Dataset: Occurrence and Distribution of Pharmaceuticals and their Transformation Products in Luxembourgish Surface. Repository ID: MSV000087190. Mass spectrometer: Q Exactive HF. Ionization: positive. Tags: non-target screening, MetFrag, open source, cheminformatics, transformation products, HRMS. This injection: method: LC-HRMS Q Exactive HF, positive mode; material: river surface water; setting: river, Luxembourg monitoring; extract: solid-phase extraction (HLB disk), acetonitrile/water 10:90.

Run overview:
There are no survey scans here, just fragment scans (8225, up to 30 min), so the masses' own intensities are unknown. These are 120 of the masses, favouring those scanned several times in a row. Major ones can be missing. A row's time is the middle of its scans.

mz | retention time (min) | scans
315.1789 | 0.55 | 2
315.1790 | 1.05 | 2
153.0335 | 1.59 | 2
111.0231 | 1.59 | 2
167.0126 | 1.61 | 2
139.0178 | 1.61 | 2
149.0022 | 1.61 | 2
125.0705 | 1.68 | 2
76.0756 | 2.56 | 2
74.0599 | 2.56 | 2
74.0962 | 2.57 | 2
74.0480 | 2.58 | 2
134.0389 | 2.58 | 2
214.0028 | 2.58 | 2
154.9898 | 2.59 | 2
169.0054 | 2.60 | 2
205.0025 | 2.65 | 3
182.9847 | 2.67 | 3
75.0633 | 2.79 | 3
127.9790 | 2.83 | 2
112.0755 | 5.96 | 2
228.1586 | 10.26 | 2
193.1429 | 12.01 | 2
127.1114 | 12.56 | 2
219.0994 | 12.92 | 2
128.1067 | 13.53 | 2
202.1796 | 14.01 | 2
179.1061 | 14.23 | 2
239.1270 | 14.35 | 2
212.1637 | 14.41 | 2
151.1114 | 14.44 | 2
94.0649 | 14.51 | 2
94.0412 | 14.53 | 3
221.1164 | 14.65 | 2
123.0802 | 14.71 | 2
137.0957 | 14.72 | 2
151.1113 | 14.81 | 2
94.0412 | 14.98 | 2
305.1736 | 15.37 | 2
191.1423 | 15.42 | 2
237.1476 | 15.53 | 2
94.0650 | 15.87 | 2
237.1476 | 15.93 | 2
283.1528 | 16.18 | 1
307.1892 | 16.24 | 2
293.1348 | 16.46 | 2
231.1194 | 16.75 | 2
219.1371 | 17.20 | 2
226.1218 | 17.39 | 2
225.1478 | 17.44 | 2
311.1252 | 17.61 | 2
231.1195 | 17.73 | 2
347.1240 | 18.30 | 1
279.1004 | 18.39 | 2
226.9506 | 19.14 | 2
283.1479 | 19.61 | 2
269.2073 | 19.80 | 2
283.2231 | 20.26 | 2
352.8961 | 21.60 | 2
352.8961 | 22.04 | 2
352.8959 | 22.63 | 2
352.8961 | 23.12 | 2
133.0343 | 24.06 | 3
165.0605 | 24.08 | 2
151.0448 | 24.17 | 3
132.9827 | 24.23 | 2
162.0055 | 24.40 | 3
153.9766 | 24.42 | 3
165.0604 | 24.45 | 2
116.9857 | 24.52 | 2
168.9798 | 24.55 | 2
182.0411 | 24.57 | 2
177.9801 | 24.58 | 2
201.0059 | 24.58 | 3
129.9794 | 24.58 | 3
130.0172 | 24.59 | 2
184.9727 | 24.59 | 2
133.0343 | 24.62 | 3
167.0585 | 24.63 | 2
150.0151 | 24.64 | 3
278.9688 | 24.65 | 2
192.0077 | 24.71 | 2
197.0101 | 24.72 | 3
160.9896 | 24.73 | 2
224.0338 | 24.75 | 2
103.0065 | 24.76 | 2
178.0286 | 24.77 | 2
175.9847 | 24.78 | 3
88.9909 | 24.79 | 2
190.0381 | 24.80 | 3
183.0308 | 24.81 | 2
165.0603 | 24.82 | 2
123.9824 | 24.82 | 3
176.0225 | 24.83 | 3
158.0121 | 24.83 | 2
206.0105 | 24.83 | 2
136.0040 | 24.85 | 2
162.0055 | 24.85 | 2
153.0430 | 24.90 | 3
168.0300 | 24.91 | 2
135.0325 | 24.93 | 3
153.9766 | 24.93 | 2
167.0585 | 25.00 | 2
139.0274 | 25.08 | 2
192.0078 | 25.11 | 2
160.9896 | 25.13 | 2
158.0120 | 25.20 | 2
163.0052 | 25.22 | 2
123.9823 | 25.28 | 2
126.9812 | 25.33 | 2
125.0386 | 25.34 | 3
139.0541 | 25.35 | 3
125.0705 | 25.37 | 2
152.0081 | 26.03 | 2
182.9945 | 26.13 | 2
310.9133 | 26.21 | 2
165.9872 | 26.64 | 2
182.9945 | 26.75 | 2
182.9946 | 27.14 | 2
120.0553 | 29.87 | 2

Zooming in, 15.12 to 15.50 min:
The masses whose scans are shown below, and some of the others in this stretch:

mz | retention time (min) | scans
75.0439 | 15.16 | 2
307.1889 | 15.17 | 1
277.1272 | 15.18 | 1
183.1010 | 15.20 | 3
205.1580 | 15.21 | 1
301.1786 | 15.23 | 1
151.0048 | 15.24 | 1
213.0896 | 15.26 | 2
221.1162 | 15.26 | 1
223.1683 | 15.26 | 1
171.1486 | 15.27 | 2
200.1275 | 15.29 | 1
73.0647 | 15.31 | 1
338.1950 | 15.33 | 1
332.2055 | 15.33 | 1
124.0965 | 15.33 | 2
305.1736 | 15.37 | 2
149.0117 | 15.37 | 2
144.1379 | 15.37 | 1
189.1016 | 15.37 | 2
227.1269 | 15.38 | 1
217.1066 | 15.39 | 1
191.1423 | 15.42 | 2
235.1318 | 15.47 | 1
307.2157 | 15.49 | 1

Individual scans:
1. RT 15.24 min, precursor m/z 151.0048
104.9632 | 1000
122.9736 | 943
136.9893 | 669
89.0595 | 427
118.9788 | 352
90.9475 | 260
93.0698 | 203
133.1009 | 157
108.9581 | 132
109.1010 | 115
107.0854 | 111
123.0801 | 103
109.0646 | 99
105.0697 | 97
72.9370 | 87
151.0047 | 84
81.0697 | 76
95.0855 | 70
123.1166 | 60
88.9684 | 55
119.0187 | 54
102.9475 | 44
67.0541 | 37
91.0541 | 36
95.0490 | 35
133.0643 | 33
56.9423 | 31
Likely inorganic or metal-containing ion. Estimated probability 0.80.

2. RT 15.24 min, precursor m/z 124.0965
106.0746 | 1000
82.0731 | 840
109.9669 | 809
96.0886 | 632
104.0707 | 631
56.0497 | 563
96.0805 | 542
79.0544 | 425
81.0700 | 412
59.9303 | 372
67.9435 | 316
Best ion formula, uncertain: C4H14NO3+. A better scan would help confirm this.

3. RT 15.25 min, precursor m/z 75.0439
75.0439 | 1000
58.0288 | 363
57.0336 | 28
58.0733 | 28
Ion C3H7O2+, likely [M+H]+ of C3H6O2; structure open.

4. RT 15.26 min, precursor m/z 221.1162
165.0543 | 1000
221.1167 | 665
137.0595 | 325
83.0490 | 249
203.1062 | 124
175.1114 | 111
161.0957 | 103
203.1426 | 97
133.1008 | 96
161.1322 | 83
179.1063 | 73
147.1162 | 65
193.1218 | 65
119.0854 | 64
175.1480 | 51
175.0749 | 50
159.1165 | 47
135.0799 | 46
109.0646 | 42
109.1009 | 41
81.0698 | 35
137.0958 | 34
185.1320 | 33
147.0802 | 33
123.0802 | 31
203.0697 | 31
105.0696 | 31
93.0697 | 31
Ion C13H17O3+, likely [M+H]+ of C13H16O3; structure open. Estimated probability 0.83.
Peak assignments:
m/z 83.0490 C5H7O+ loss of C8H10O2
m/z 109.0646 C7H9O+ loss of C6H8O2
m/z 109.1009 C8H13+ loss of C5H4O3
m/z 119.0854 C9H11+ loss of C4H6O3
m/z 133.1008 C10H13+ loss of C3H4O3
m/z 135.0799 C9H11O+ loss of C4H6O2
m/z 137.0595 C8H9O2+ loss of C5H8O
m/z 147.1162 C11H15+ loss of C2H2O3
m/z 159.1165 C12H15+ loss of CH2O3
m/z 161.0957 C11H13O+ loss of C2H4O2
m/z 165.0543 C9H9O3+ loss of C4H8
m/z 175.0749 C11H11O2+ loss of C2H6O
m/z 175.1114 C12H15O+ loss of CH2O2
m/z 179.1063 C11H15O2+ loss of C2H2O
m/z 193.1218 C12H17O2+ loss of CO
m/z 203.1062 C13H15O2+ loss of H2O
m/z 221.1167 C13H17O3+ (precursor)

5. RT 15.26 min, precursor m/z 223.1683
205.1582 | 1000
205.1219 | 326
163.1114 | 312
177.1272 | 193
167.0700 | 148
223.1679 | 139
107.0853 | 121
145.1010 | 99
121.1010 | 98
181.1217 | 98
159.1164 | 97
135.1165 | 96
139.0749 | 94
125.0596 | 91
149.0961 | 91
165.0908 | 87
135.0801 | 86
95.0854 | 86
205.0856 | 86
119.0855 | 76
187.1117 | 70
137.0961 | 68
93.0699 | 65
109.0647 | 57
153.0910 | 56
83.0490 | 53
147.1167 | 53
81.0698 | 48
Ion C14H23O2+, likely [M+H]+ of C14H22O2; structure open. Estimated probability 0.83.
Peak assignments:
m/z 81.0698 C6H9+ loss of C8H14O2
m/z 83.0490 C5H7O+ loss of C9H16O
m/z 93.0699 C7H9+ loss of C7H14O2
m/z 95.0854 C7H11+ loss of C7H12O2
m/z 107.0853 C8H11+ loss of C6H12O2
m/z 109.0647 C7H9O+ loss of C7H14O
m/z 119.0855 C9H11+ loss of C5H12O2
m/z 121.1010 C9H13+ loss of C5H10O2
m/z 125.0596 C7H9O2+ loss of C7H14
m/z 135.0801 C9H11O+ loss of C5H12O
m/z 135.1165 C10H15+ loss of C4H8O2
m/z 137.0961 C9H13O+ loss of C5H10O
m/z 139.0749 C8H11O2+ loss of C6H12
m/z 145.1010 C11H13+
m/z 147.1167 C11H15+ loss of C3H8O2
m/z 149.0961 C10H13O+ loss of C4H10O
m/z 153.0910 C9H13O2+ loss of C5H10
m/z 159.1164 C12H15+
m/z 163.1114 C11H15O+ loss of C3H8O
m/z 165.0908 C10H13O2+ loss of C4H10
m/z 177.1272 C12H17O+ loss of C2H6O
m/z 181.1217 C11H17O2+ loss of C3H6
m/z 205.1582 C14H21O+ loss of H2O
m/z 223.1679 C14H23O2+ (precursor)

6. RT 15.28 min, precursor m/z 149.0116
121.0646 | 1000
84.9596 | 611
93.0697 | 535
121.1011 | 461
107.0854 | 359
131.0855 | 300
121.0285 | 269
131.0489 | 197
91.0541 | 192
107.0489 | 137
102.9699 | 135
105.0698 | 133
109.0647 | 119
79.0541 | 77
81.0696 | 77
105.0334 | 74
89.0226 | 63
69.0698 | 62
Losses from the precursor: C2H6O to 102.9699. Low-mass fragments fit 89.0226 C3H5O3+.

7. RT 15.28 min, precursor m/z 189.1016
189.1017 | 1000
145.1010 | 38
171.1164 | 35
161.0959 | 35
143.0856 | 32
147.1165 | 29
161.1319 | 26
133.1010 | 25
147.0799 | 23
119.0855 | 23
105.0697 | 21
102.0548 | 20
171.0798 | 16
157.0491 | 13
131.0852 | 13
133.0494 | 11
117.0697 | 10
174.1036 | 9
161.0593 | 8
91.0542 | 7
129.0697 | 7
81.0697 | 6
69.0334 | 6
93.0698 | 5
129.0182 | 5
Best ion formula, uncertain: C11H13N2O+.

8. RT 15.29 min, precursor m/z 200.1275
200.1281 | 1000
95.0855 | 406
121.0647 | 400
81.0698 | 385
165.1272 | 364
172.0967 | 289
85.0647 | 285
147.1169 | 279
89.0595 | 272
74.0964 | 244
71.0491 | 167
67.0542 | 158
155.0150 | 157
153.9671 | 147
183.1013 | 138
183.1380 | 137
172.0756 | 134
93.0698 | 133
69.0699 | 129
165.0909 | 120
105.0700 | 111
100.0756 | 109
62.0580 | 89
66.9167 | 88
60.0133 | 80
Best ion formula, uncertain: C10H18NO3+. Estimated probability 0.81.
Peak assignments:
m/z 67.0542 C5H7+ loss of C5H11NO3
m/z 69.0699 C5H9+ loss of C5H9NO3
m/z 71.0491 C4H7O+ loss of C6H11NO2
m/z 81.0698 C6H9+ loss of C4H9NO3
m/z 85.0647 C5H9O+ loss of C5H9NO2
m/z 89.0595 C4H9O2+ loss of C6H9NO
m/z 93.0698 C7H9+ loss of C3H9NO3
m/z 95.0855 C7H11+ loss of C3H7NO3
m/z 105.0700 C8H9+
m/z 121.0647 C8H9O+
m/z 165.0909 C10H13O2+ loss of H2O + NH3
m/z 172.0967 C8H14NO3+ loss of C2H4
m/z 183.1013 C10H15O3+ loss of NH3
m/z 200.1281 C10H18NO3+ (precursor)

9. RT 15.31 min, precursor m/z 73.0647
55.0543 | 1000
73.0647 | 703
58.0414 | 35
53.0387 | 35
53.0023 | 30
Ion C4H9O+, likely [M+H]+ of C4H8O; structure open. Estimated probability 0.95. Likely class: Organooxygen compounds.
Peak assignments:
m/z 55.0543 C4H7+ loss of H2O
m/z 73.0647 C4H9O+ (precursor)
Chance of each structure for C4H8O [M+H]+:
47% Butanone, CCC(C)=O
11% 2-methylpropanal, CC(C)C=O
42% something else

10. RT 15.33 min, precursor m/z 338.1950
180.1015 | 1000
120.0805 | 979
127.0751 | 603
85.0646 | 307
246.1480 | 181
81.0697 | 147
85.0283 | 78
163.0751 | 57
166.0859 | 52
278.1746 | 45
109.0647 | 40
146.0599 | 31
Best ion formula, uncertain: C18H28NO5+. Estimated probability 0.51.
Peak assignments:
m/z 81.0697 C6H9+
m/z 85.0283 C4H5O2+
m/z 85.0646 C5H9O+
m/z 120.0805 C8H10N+
m/z 127.0751 C7H11O2+
m/z 163.0751 C10H11O2+ loss of C8H17NO3
m/z 166.0859 C9H12NO2+ loss of C9H16O3
m/z 180.1015 C10H14NO2+ loss of C8H14O3
m/z 246.1480 C15H20NO2+ loss of C3H8O3
m/z 278.1746 C16H24NO3+ loss of C2H4O2

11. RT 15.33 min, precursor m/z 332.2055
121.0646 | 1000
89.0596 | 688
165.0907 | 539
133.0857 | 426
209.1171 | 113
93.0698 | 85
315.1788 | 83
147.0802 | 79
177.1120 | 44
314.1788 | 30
[M+NH4]+ of C16H26O6, probably 2-[2-[2-[2-(2-phenoxyethoxy)ethoxy]ethoxy]ethoxy]ethanol, OCCOCCOCCOCCOCCOc1ccccc1. Estimated probability 0.76. Likely class: Phenol ethers.
Peak assignments:
m/z 89.0596 C4H9O2+
m/z 93.0698 C7H9+
m/z 121.0646 C8H9O+
m/z 133.0857 C6H13O3+ loss of C10H17NO3
m/z 147.0802 C10H11O+
m/z 165.0907 C10H13O2+
m/z 177.1120 C8H17O4+ loss of C8H13NO2
m/z 315.1788 C16H27O6+ loss of NH3
Chance of each structure for C16H26O6 [M+NH4]+:
76% 2-[2-[2-[2-(2-phenoxyethoxy)ethoxy]ethoxy]ethoxy]ethanol, OCCOCCOCCOCCOCCOc1ccccc1
24% something else

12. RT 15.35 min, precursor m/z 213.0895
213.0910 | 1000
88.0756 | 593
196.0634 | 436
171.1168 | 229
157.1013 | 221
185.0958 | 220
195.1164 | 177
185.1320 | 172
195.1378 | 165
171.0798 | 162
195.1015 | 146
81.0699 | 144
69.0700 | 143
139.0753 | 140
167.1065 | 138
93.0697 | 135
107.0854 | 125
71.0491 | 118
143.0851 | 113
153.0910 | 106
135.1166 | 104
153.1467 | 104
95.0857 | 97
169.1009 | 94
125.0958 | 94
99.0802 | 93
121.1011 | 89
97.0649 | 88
Losses from the precursor: NH3 to 196.0634, CO to 185.0958, C2H2O to 171.0798, CO2 to 169.1009. Low-mass fragments fit 169.1009 C13H13+, 157.1013 C12H13+, 143.0851 C11H11+, 139.0753 C8H11O2+, 135.1166 C10H15+, 125.0958 C8H13O+, 121.1011 C9H13+, 107.0854 C8H11+, 99.0802 C6H11O+, 97.0649 C6H9O+, 95.0857 C7H11+, 93.0697 C7H9+, 88.0756 C4H10NO+, 81.0699 C6H9+, 71.0491 C4H7O+, 69.0700 C5H9+.

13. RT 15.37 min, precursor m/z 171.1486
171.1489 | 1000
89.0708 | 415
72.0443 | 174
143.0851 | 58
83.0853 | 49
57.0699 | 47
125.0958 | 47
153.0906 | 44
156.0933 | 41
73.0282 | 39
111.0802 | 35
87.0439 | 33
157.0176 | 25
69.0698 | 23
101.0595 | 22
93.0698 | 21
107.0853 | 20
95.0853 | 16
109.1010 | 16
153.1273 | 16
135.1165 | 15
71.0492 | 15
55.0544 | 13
Tentatively 3-Cyclohexyl-1,1-dimethylurea, CN(C)C(=O)NC1CCCCC1 or a related isomer (C9H18N2O, [M+H]+). Estimated probability 0.58.
Peak assignments:
m/z 57.0699 C4H9+ loss of C5H10N2O
m/z 69.0698 C5H9+ loss of C4H10N2O
m/z 72.0443 C3H6NO+ loss of C6H13N
m/z 83.0853 C6H11+ loss of C3H8N2O
m/z 89.0708 C3H9N2O+ loss of C6H10
m/z 93.0698 C7H9+
m/z 107.0853 C8H11+
m/z 111.0802 C7H11O+ loss of C2H8N2
m/z 125.0958 C8H13O+ loss of CH6N2
m/z 171.1489 C9H19N2O+ (precursor)
Chance of each structure for C9H18N2O [M+H]+:
37% 3-Cyclohexyl-1,1-dimethylurea, CN(C)C(=O)NC1CCCCC1
63% something else

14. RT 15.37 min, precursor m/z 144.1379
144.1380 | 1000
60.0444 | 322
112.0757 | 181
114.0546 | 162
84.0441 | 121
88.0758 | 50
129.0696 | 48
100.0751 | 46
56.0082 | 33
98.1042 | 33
Ion C8H18NO+, likely [M+H]+ of C8H17NO; structure open.

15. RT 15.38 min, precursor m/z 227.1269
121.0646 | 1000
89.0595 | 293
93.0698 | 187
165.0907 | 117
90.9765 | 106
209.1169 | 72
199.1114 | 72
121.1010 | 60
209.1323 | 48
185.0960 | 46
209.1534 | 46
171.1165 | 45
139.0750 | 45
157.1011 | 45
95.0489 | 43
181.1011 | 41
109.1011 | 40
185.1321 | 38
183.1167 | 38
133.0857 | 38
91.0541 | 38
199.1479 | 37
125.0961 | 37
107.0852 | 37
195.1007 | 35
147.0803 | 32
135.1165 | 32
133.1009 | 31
[M+H]+ of C12H18O4; best candidate, uncertain: 2-[2-(2-phenoxyethoxy)ethoxy]ethanol, OCCOCCOCCOc1ccccc1. Estimated probability 0.59.
Peak assignments:
m/z 89.0595 C4H9O2+ loss of C8H10O2
m/z 93.0698 C7H9+ loss of C5H10O4
m/z 95.0489 C6H7O+ loss of C6H12O3
m/z 121.0646 C8H9O+ loss of C4H10O3
m/z 121.1010 C9H13+ loss of C3H6O4
m/z 139.0750 C8H11O2+ loss of C4H8O2
m/z 165.0907 C10H13O2+ loss of C2H6O2
m/z 209.1169 C12H17O3+ loss of H2O
Chance of each structure for C12H18O4 [M+H]+:
59% 2-[2-(2-phenoxyethoxy)ethoxy]ethanol, OCCOCCOCCOc1ccccc1
5% 2-[1-(2-phenoxyethoxy)ethoxy]ethanol, CC(OCCO)OCCOc1ccccc1
36% something else

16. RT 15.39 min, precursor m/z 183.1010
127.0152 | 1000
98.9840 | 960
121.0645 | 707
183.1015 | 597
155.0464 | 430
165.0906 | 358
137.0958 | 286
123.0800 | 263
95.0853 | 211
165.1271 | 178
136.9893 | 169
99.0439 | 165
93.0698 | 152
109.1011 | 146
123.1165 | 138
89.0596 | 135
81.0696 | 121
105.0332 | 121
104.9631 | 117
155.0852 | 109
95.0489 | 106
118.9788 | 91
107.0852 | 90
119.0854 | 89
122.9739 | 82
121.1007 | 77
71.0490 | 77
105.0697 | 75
Ion C10H15O3+, likely [M+H]+ of C10H14O3; structure open.

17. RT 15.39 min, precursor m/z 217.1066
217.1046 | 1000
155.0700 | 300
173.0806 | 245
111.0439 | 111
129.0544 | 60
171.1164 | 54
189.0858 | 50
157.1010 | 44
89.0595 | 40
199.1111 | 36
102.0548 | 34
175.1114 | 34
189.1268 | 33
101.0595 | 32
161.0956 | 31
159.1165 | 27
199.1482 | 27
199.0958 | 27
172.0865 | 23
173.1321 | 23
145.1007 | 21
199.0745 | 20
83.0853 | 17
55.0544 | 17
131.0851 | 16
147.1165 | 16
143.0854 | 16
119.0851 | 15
Low-mass fragments fit 173.0806 C8H13O4+, 172.0865 C10H10N3+, 155.0700 C8H11O3+, 147.1165 C11H15+, 129.0544 C6H9O3+, 111.0439 C6H7O2+, 101.0595 C5H9O2+, 89.0595 C4H9O2+, 83.0853 C6H11+, 55.0544 C4H7+.

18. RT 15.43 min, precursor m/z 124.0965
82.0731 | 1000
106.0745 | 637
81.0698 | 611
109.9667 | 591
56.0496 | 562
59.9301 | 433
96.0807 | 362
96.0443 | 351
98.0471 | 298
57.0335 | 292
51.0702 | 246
Best ion formula, uncertain: C4H14NO3+. A better scan would help confirm this.

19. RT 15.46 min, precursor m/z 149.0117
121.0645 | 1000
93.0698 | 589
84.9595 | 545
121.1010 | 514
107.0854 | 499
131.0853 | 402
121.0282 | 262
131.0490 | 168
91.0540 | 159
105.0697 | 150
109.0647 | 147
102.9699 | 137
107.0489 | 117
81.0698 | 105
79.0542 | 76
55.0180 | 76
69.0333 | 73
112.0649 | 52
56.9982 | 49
Losses from the precursor: C2H6O to 102.9699. Low-mass fragments fit 69.0333 C4H5O+, 55.0180 C3H3O+.

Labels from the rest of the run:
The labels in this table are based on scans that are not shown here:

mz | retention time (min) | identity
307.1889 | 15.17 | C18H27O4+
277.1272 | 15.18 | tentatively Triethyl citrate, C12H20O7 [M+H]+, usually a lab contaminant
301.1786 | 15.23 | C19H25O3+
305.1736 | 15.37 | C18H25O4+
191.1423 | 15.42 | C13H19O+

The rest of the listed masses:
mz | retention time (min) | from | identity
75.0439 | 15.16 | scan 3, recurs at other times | probably C3H6O2 [M+H]+ (perhaps background, or a peak's tail)
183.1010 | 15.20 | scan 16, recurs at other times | probably C10H14O3 [M+H]+ (perhaps background, or a peak's tail)
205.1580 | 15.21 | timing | probably [M+H-H2O]+ of the molecule that gives 223.1683 (C14H22O2)
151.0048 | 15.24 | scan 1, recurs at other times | probably an inorganic or metal-containing ion (perhaps background, or a peak's tail)
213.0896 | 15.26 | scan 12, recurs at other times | unknown (perhaps background, or a peak's tail)
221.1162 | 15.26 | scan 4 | probably C13H16O3 [M+H]+
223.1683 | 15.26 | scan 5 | probably C14H22O2 [M+H]+
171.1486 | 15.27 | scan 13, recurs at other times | tentatively 3-Cyclohexyl-1,1-dimethylurea or an isomer, C9H18N2O [M+H]+ (perhaps background, or a peak's tail)
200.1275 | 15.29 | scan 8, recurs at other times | tentatively C10H18NO3+ (perhaps background, or a peak's tail)
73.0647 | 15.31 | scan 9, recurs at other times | probably C4H8O [M+H]+ (perhaps background, or a peak's tail)
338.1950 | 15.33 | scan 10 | tentatively C18H28NO5+
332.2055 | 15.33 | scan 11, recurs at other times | likely 2-[2-[2-[2-(2-phenoxyethoxy)ethoxy]ethoxy]ethoxy]ethanol, C16H26O6 [M+NH4]+, usually a lab contaminant (perhaps background, or a peak's tail)
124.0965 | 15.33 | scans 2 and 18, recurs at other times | tentatively C4H14NO3+ (perhaps background, or a peak's tail)
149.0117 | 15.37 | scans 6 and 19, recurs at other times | unknown (perhaps background, or a peak's tail)
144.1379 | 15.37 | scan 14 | probably C8H17NO [M+H]+
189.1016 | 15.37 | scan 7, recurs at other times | tentatively C11H13N2O+ (perhaps background, or a peak's tail)
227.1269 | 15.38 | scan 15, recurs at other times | tentatively 2-[2-(2-phenoxyethoxy)ethoxy]ethanol, C12H18O4 [M+H]+, usually a lab contaminant (perhaps background, or a peak's tail)
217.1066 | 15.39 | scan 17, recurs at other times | unknown (perhaps background, or a peak's tail)
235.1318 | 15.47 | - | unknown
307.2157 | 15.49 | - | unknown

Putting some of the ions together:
- At 15.26 min, 2 masses probably come from one molecule, C14H22O2: 223.1683 [M+H]+ and 205.1580 [M+H-H2O]+.